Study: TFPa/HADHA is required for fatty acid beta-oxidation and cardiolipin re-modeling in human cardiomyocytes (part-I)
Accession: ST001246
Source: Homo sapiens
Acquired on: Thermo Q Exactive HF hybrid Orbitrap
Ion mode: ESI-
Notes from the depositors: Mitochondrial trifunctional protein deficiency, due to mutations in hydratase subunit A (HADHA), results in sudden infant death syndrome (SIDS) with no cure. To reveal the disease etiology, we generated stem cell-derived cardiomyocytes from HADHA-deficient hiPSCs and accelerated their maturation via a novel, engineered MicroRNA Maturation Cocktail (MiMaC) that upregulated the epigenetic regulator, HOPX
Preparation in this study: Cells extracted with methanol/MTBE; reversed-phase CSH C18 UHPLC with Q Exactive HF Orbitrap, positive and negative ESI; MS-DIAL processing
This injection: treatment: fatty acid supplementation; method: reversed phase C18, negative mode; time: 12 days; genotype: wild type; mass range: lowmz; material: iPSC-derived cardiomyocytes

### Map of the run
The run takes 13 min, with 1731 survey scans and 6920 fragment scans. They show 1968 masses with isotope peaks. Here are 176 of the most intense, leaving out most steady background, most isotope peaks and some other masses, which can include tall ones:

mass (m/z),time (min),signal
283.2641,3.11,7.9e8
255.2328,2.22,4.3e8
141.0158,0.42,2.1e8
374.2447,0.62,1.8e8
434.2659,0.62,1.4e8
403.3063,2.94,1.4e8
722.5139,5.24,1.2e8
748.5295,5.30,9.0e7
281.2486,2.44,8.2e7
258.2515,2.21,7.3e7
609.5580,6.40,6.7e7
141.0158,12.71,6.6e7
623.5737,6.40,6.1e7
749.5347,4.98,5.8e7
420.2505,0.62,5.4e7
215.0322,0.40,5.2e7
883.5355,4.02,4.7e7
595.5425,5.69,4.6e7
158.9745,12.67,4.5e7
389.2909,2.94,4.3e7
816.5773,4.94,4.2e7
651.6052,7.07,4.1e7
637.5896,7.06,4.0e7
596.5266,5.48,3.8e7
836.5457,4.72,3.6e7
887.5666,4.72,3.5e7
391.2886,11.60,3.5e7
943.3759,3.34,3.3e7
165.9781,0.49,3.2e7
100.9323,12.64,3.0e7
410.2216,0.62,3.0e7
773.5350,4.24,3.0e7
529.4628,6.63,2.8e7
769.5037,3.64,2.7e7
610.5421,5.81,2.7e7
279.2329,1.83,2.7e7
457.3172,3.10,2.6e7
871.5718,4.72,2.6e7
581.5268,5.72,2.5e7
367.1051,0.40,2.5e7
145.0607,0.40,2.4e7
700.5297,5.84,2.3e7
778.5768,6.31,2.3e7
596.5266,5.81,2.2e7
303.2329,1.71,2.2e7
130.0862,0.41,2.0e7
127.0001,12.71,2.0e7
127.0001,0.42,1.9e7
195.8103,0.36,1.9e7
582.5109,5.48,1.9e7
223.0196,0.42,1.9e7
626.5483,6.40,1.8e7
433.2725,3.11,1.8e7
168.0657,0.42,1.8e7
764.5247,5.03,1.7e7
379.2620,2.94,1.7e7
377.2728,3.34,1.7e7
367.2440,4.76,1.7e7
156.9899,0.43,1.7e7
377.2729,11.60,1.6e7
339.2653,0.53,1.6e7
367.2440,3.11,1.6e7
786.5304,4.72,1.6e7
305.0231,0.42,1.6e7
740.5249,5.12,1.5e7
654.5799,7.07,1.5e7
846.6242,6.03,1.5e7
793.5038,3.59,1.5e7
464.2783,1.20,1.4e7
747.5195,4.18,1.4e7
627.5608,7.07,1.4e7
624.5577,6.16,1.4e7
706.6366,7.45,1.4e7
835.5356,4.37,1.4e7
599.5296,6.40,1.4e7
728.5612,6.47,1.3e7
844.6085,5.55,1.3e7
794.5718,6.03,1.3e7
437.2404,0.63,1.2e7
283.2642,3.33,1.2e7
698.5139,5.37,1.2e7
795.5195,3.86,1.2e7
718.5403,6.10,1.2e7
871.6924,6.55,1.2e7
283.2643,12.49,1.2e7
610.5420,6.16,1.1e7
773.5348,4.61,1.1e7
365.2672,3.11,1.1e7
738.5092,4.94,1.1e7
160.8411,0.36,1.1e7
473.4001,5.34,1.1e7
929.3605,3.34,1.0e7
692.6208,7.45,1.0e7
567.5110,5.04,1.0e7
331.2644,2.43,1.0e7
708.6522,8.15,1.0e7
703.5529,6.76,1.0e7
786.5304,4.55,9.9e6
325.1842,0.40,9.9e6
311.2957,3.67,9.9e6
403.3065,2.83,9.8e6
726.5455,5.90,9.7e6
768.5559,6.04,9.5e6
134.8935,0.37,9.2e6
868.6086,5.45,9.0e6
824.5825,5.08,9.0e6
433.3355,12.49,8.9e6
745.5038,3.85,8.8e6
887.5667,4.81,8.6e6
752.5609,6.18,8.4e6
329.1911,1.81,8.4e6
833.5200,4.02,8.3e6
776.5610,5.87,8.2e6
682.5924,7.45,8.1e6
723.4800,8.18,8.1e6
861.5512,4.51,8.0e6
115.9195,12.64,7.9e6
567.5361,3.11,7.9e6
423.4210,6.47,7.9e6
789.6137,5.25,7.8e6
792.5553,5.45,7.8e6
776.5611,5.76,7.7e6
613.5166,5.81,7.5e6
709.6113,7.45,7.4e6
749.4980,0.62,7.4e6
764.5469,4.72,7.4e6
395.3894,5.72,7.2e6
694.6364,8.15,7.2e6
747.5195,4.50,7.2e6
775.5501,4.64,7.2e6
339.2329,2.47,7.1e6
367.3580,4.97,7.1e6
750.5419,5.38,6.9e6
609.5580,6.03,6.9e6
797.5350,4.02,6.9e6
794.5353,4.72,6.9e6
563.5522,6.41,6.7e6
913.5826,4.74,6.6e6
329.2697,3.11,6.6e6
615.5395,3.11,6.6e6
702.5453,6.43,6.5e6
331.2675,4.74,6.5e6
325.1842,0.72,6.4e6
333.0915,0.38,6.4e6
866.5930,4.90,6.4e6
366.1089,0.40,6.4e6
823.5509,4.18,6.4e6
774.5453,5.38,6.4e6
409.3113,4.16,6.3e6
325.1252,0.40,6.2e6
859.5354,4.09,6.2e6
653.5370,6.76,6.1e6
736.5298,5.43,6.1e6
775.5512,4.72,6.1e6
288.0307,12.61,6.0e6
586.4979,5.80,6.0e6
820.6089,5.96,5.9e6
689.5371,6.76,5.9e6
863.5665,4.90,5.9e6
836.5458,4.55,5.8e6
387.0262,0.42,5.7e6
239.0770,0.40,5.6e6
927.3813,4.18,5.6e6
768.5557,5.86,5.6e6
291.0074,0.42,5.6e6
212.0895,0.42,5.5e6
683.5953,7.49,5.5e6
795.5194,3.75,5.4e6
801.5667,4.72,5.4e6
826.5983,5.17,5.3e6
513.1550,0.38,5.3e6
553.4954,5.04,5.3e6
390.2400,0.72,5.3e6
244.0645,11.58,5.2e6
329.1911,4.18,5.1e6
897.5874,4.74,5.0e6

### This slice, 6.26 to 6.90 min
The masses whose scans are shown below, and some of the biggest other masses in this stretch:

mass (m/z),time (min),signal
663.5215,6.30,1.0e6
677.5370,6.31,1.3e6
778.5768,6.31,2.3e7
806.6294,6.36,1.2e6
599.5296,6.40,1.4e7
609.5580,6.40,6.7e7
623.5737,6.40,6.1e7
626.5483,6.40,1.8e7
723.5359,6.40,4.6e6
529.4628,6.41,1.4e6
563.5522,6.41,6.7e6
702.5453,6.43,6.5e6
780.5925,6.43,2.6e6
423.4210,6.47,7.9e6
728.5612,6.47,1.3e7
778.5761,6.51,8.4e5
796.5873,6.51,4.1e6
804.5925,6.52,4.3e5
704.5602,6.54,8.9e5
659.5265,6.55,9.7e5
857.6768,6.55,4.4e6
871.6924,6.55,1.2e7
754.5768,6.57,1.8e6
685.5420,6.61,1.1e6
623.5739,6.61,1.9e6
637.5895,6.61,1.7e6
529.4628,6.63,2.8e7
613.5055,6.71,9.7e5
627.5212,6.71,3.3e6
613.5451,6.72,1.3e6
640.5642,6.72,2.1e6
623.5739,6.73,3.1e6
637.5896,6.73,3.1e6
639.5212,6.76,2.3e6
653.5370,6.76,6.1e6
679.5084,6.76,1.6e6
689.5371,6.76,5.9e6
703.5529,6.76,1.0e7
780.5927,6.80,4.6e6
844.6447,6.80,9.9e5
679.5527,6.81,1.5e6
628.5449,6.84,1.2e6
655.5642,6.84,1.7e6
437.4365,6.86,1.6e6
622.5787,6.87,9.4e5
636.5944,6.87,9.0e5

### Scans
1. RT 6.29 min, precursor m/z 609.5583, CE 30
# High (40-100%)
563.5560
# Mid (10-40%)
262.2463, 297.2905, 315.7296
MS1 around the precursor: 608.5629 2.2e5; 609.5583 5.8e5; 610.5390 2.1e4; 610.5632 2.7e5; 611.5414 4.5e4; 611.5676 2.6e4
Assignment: Best ion formula, uncertain: C37H73N2O4-.

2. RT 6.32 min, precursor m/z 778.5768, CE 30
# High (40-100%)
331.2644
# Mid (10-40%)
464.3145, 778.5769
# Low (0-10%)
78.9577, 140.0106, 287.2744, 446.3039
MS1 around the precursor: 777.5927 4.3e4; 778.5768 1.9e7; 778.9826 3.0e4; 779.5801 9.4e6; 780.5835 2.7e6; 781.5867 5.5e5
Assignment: Composition C45H81NO7P-; not identified further.
Peaks: m/z 331.2644 C22H35O2- | m/z 446.3039 C23H45NO5P- | m/z 464.3145 C23H47NO6P- | m/z 778.5769 precursor

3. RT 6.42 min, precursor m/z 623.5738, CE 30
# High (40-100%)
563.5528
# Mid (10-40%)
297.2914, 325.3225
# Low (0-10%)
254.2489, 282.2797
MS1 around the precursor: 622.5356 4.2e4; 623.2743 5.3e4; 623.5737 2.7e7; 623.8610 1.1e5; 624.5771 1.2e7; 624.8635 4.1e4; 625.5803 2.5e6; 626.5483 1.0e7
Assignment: Comes out with scan 1, and the two masses fit one molecule, C36H72N2O2, as [M+HCOO]- there and [M+CH3COO]- here. The ion is then C38H75N2O4-.
Peaks: m/z 282.2797 C18H36NO- | m/z 297.2914 C18H37N2O- | m/z 325.3225 C20H41N2O- | m/z 563.5528 C36H71N2O2-

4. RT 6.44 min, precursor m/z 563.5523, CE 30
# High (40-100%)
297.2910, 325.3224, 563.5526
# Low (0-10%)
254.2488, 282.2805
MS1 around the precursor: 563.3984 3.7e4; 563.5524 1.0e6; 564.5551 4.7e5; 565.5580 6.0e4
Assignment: Appears at about the same time as scan 1, and the two masses fit one molecule, C36H72N2O2, as [M+HCOO]- there and [M-H]- here. The ion is then C36H71N2O2-.
Peaks: m/z 254.2488 C16H32NO- | m/z 282.2805 C18H36NO- | m/z 297.2910 C18H37N2O- | m/z 325.3224 C20H41N2O- | m/z 563.5526 precursor

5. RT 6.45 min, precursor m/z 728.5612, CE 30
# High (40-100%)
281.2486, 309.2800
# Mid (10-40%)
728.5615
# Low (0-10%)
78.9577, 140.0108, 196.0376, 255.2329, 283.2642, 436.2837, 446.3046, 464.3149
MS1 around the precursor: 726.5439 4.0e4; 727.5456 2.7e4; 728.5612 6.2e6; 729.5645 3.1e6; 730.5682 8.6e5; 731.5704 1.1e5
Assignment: Composition C41H79NO7P-; not identified further. Likely class: Glycerophospholipids.
Peaks: m/z 140.0108 C2H7NO4P- | m/z 281.2486 C18H33O2- | m/z 309.2800 C20H37O2- | m/z 436.2837 C21H43NO6P- | m/z 464.3149 C23H47NO6P- | m/z 728.5615 precursor

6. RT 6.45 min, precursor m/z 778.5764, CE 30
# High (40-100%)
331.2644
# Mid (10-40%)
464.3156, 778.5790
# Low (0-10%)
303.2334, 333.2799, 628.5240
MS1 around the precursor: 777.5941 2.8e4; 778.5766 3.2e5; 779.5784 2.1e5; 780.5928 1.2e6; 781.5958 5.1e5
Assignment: Lipid PE O-40:5 (C45H82NO7P, [M-H]-); chains and positions are not fixed.
Peaks: m/z 303.2334 C20H31O2- | m/z 331.2644 C22H35O2- | m/z 333.2799 C22H37O2- | m/z 464.3156 C23H47NO6P- | m/z 778.5790 precursor

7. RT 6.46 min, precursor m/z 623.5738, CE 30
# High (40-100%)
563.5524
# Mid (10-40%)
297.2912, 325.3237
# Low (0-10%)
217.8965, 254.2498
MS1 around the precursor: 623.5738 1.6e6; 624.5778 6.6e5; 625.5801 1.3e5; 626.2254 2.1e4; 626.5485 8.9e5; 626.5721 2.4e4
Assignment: Elutes with scan 1, and the two masses fit one molecule, C36H72N2O2, as [M+HCOO]- there and [M+CH3COO]- here. The ion is then C38H75N2O4-.
Peaks: m/z 297.2912 C18H37N2O- | m/z 563.5524 C36H71N2O2-

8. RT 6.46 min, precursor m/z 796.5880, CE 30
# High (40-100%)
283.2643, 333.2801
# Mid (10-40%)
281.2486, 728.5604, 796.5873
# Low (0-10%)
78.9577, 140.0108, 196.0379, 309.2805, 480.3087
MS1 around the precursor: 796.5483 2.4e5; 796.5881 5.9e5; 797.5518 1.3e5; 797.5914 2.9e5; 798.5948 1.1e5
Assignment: The fragments point to phosphatidylethanolamine: PE 18:0_22:3, C45H84NO8P, [M-H]-.
Peaks: m/z 140.0108 C2H7NO4P- | m/z 196.0379 C5H11NO5P- | m/z 281.2486 C18H33O2- | m/z 283.2643 C18H35O2- | m/z 309.2805 C20H37O2- | m/z 333.2801 C22H37O2- | m/z 480.3087 C23H47NO7P- | m/z 728.5604 C41H79NO7P- | m/z 796.5873 precursor

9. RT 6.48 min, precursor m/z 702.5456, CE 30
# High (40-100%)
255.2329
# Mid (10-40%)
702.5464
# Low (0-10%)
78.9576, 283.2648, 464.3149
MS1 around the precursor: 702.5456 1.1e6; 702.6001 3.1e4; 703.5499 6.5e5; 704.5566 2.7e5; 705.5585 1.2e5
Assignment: Ion C39H77NO7P-, likely [M-H]- of C39H78NO7P; structure open.
Peaks: m/z 255.2329 C16H31O2- | m/z 283.2648 C18H35O2- | m/z 464.3149 C23H47NO6P- | m/z 702.5464 precursor

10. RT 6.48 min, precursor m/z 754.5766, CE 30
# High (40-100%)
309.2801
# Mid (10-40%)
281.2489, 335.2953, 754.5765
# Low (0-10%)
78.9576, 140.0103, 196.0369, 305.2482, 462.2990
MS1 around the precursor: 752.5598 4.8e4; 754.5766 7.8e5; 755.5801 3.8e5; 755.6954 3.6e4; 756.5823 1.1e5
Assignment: Ion C43H81NO7P-, likely [M-H]- of C43H82NO7P; structure open.
Peaks: m/z 281.2489 C18H33O2- | m/z 309.2801 C20H37O2- | m/z 335.2953 C22H39O2- | m/z 462.2990 C23H45NO6P- | m/z 754.5765 precursor

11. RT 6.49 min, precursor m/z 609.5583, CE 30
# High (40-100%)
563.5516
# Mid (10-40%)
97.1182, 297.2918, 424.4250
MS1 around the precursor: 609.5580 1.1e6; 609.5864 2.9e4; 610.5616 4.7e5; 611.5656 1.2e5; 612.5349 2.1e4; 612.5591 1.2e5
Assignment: Composition C37H73N2O4-; not identified further. Likely class: Fatty Acyls.
Peaks: m/z 297.2918 C18H37N2O- | m/z 563.5516 C36H71N2O2-

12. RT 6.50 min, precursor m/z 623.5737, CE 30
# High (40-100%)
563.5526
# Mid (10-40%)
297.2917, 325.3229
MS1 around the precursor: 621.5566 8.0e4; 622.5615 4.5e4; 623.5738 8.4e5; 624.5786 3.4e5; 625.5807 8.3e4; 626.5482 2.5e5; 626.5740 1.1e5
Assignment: This mass peaks at the same time as that of scan 1, and together they fit one molecule, C36H72N2O2, as [M+HCOO]- there and [M+CH3COO]- here. The ion is then C38H75N2O4-.
Peaks: m/z 297.2917 C18H37N2O- | m/z 325.3229 C20H41N2O- | m/z 563.5526 C36H71N2O2-

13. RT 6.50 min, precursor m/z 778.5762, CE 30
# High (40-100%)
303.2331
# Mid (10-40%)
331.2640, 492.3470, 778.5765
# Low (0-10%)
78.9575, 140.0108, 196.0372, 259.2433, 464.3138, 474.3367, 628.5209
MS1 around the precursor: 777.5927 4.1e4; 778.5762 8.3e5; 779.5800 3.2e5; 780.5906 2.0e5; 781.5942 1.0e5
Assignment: Ion C45H81NO7P-, likely [M-H]- of C45H82NO7P; structure open. Likely class: Glycerophospholipids.
Peaks: m/z 140.0108 C2H7NO4P- | m/z 196.0372 C5H11NO5P- | m/z 259.2433 C19H31- | m/z 303.2331 C20H31O2- | m/z 331.2640 C22H35O2- | m/z 474.3367 C25H49NO5P- | m/z 492.3470 C25H51NO6P- | m/z 778.5765 precursor

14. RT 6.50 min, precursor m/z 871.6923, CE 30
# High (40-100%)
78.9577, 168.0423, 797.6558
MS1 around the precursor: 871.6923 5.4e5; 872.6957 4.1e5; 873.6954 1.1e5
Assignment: Ion C49H96N2O8P-, likely [M+CH3COO]- of C47H93N2O6P; structure open.
Peaks: m/z 168.0423 C4H11NO4P- | m/z 797.6558 C46H90N2O6P-

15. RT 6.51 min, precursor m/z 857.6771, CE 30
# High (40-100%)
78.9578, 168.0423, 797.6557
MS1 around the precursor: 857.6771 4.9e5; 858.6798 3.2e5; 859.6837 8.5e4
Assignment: Comes out with scan 14, and the two masses fit one molecule, C47H93N2O6P, as [M+CH3COO]- there and [M+HCOO]- here. Lipid SM 42:2;O2 (C47H93N2O6P, [M+HCOO]-); chains and positions are not fixed.
Peaks: m/z 168.0423 C4H11NO4P- | m/z 797.6557 C46H90N2O6P-

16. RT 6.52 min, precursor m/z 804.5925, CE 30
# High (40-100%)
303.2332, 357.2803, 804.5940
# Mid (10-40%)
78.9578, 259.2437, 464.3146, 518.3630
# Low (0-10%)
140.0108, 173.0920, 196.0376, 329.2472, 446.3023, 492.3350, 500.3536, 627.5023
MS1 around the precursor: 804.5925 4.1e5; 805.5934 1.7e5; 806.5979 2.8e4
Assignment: Ion C47H83NO7P-, likely [M-H]- of C47H84NO7P; structure open. Likely class: Glycerophospholipids.
Peaks: m/z 196.0376 C5H11NO5P- | m/z 259.2437 C19H31- | m/z 303.2332 C20H31O2- | m/z 357.2803 C24H37O2- | m/z 464.3146 C23H47NO6P- | m/z 518.3630 C27H53NO6P- | m/z 804.5940 precursor

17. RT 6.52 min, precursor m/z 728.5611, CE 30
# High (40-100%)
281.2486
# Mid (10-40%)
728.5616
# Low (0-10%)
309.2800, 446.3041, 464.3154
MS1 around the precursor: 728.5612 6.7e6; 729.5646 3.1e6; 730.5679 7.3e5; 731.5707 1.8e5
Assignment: Composition C41H79NO7P-; not identified further. Likely class: Glycerophospholipids.
Peaks: m/z 281.2486 C18H33O2- | m/z 464.3154 C23H47NO6P- | m/z 728.5616 precursor

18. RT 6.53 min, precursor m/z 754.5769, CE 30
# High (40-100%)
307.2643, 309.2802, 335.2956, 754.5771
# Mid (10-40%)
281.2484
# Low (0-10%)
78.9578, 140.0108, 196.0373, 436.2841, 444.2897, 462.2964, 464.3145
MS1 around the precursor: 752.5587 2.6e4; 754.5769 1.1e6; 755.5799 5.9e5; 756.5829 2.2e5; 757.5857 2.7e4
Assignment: Ion C43H81NO7P-, likely [M-H]- of C43H82NO7P; structure open. Likely class: Glycerophospholipids.
Peaks: m/z 140.0108 C2H7NO4P- | m/z 281.2484 C18H33O2- | m/z 307.2643 C20H35O2- | m/z 309.2802 C20H37O2- | m/z 335.2956 C22H39O2- | m/z 436.2841 C21H43NO6P- | m/z 754.5771 precursor

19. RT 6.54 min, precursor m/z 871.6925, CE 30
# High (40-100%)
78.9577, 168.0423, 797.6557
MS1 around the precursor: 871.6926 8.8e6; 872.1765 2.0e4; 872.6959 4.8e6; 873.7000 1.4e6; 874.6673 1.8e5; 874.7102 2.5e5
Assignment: Appears at about the same time as scan 15, and the two masses fit one molecule, C47H93N2O6P, as [M+HCOO]- there and [M+CH3COO]- here. The ion is then C49H96N2O8P-.
Peaks: m/z 168.0423 C4H11NO4P- | m/z 797.6557 C46H90N2O6P-

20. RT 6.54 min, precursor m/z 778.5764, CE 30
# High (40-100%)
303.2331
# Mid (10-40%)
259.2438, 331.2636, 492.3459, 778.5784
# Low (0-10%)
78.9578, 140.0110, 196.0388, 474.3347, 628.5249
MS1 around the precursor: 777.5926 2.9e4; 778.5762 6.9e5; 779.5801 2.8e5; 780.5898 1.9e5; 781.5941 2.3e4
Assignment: Ion C45H81NO7P-, likely [M-H]- of C45H82NO7P; structure open.
Peaks: m/z 140.0110 C2H7NO4P- | m/z 259.2438 C19H31- | m/z 303.2331 C20H31O2- | m/z 331.2636 C22H35O2- | m/z 474.3347 C25H49NO5P- | m/z 492.3459 C25H51NO6P- | m/z 778.5784 precursor

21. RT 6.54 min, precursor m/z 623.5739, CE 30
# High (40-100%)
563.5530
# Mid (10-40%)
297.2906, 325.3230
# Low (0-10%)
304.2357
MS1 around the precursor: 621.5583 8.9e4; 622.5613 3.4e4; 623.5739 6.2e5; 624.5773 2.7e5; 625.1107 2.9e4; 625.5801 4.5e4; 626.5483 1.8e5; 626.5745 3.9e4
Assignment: This mass peaks at the same time as that of scan 1, and the two masses fit one molecule, C36H72N2O2, as [M+HCOO]- there and [M+CH3COO]- here. The ion is then C38H75N2O4-.
Peaks: m/z 297.2906 C18H37N2O- | m/z 325.3230 C20H41N2O- | m/z 563.5530 C36H71N2O2-

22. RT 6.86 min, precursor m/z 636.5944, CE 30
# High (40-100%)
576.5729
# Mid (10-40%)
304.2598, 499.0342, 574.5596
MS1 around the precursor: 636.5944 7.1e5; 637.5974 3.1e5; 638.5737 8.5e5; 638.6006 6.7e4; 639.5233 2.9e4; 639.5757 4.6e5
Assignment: Composition C40H78NO4-; not identified further.
Peaks: m/z 576.5729 C38H74NO2-

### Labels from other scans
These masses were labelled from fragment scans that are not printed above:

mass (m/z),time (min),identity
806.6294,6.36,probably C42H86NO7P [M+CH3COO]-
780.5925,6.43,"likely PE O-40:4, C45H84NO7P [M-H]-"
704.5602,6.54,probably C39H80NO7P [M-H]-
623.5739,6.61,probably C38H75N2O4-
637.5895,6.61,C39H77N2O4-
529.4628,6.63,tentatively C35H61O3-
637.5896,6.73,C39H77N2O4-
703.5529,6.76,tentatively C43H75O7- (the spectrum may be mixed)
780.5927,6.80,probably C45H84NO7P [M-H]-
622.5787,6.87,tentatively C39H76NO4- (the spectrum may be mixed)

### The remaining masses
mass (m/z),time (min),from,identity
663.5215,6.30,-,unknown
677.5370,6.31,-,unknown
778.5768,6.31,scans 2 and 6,"PE O-40:5, C45H82NO7P [M-H]-"
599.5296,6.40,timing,probably [M+Cl]- of the molecule that gives 609.5580 (tentatively C36H72N2O2)
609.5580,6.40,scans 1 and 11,"tentatively C37H73N2O4-, which with 563.5522, 623.5737, 599.5296 and 626.5483 fits [M+HCOO]- of C36H72N2O2"
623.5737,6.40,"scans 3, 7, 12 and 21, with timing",probably [M+CH3COO]- of the molecule that gives 609.5580 (tentatively C36H72N2O2)
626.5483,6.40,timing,probably [M+NO3]- of the molecule that gives 609.5580 (tentatively C36H72N2O2)
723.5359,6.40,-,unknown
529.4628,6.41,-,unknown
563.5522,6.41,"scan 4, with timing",probably [M-H]- of the molecule that gives 609.5580 (tentatively C36H72N2O2)
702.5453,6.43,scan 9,probably C39H78NO7P [M-H]-
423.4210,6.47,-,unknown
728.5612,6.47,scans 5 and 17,C41H79NO7P-
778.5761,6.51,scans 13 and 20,probably C45H82NO7P [M-H]-
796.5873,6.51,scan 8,"PE 18:0_22:3, C45H84NO8P [M-H]-"
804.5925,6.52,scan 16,probably C47H84NO7P [M-H]-
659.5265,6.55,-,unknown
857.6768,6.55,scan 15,"SM 42:2;O2, C47H93N2O6P [M+HCOO]-"
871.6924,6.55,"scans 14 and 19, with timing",probably [M+CH3COO]- of the molecule that gives 857.6768 (SM 42:2;O2)
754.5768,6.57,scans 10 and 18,probably C43H82NO7P [M-H]-
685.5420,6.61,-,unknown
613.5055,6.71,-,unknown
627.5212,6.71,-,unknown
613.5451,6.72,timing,probably [M+Cl]- of the molecule that gives 637.5896 (C37H74N2O2)
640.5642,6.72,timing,probably [M+NO3]- of the molecule that gives 637.5896 (C37H74N2O2)
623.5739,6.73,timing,probably [M+HCOO]- of the molecule that gives 637.5896 (C37H74N2O2)
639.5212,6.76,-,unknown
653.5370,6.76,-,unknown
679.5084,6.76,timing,probably [M+Cl]- of the molecule that gives 703.5529 (tentatively C41H72O5)
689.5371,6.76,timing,probably [M+HCOO]- of the molecule that gives 703.5529 (tentatively C41H72O5)
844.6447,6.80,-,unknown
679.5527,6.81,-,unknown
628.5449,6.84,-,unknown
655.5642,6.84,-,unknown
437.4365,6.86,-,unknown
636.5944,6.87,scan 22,C40H78NO4-

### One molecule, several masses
- At 6.40 min, 5 masses probably come from one molecule, C36H72N2O2: 609.5580 [M+HCOO]-, 563.5522 [M-H]-, 623.5737 [M+CH3COO]-, 599.5296 [M+Cl]- and 626.5483 [M+NO3]-.
- At 6.55 min, 2 masses probably come from one molecule, SM 42:2;O2 (C47H93N2O6P): 857.6768 [M+HCOO]- and 871.6924 [M+CH3COO]-.
- At 6.73 min, 4 masses probably come from one molecule, C37H74N2O2: 637.5896 [M+CH3COO]-, 623.5739 [M+HCOO]-, 613.5451 [M+Cl]- and 640.5642 [M+NO3]-.
- At 6.76 min, 3 masses probably come from one molecule, C41H72O5: 703.5529 [M+CH3COO]-, 689.5371 [M+HCOO]- and 679.5084 [M+Cl]-.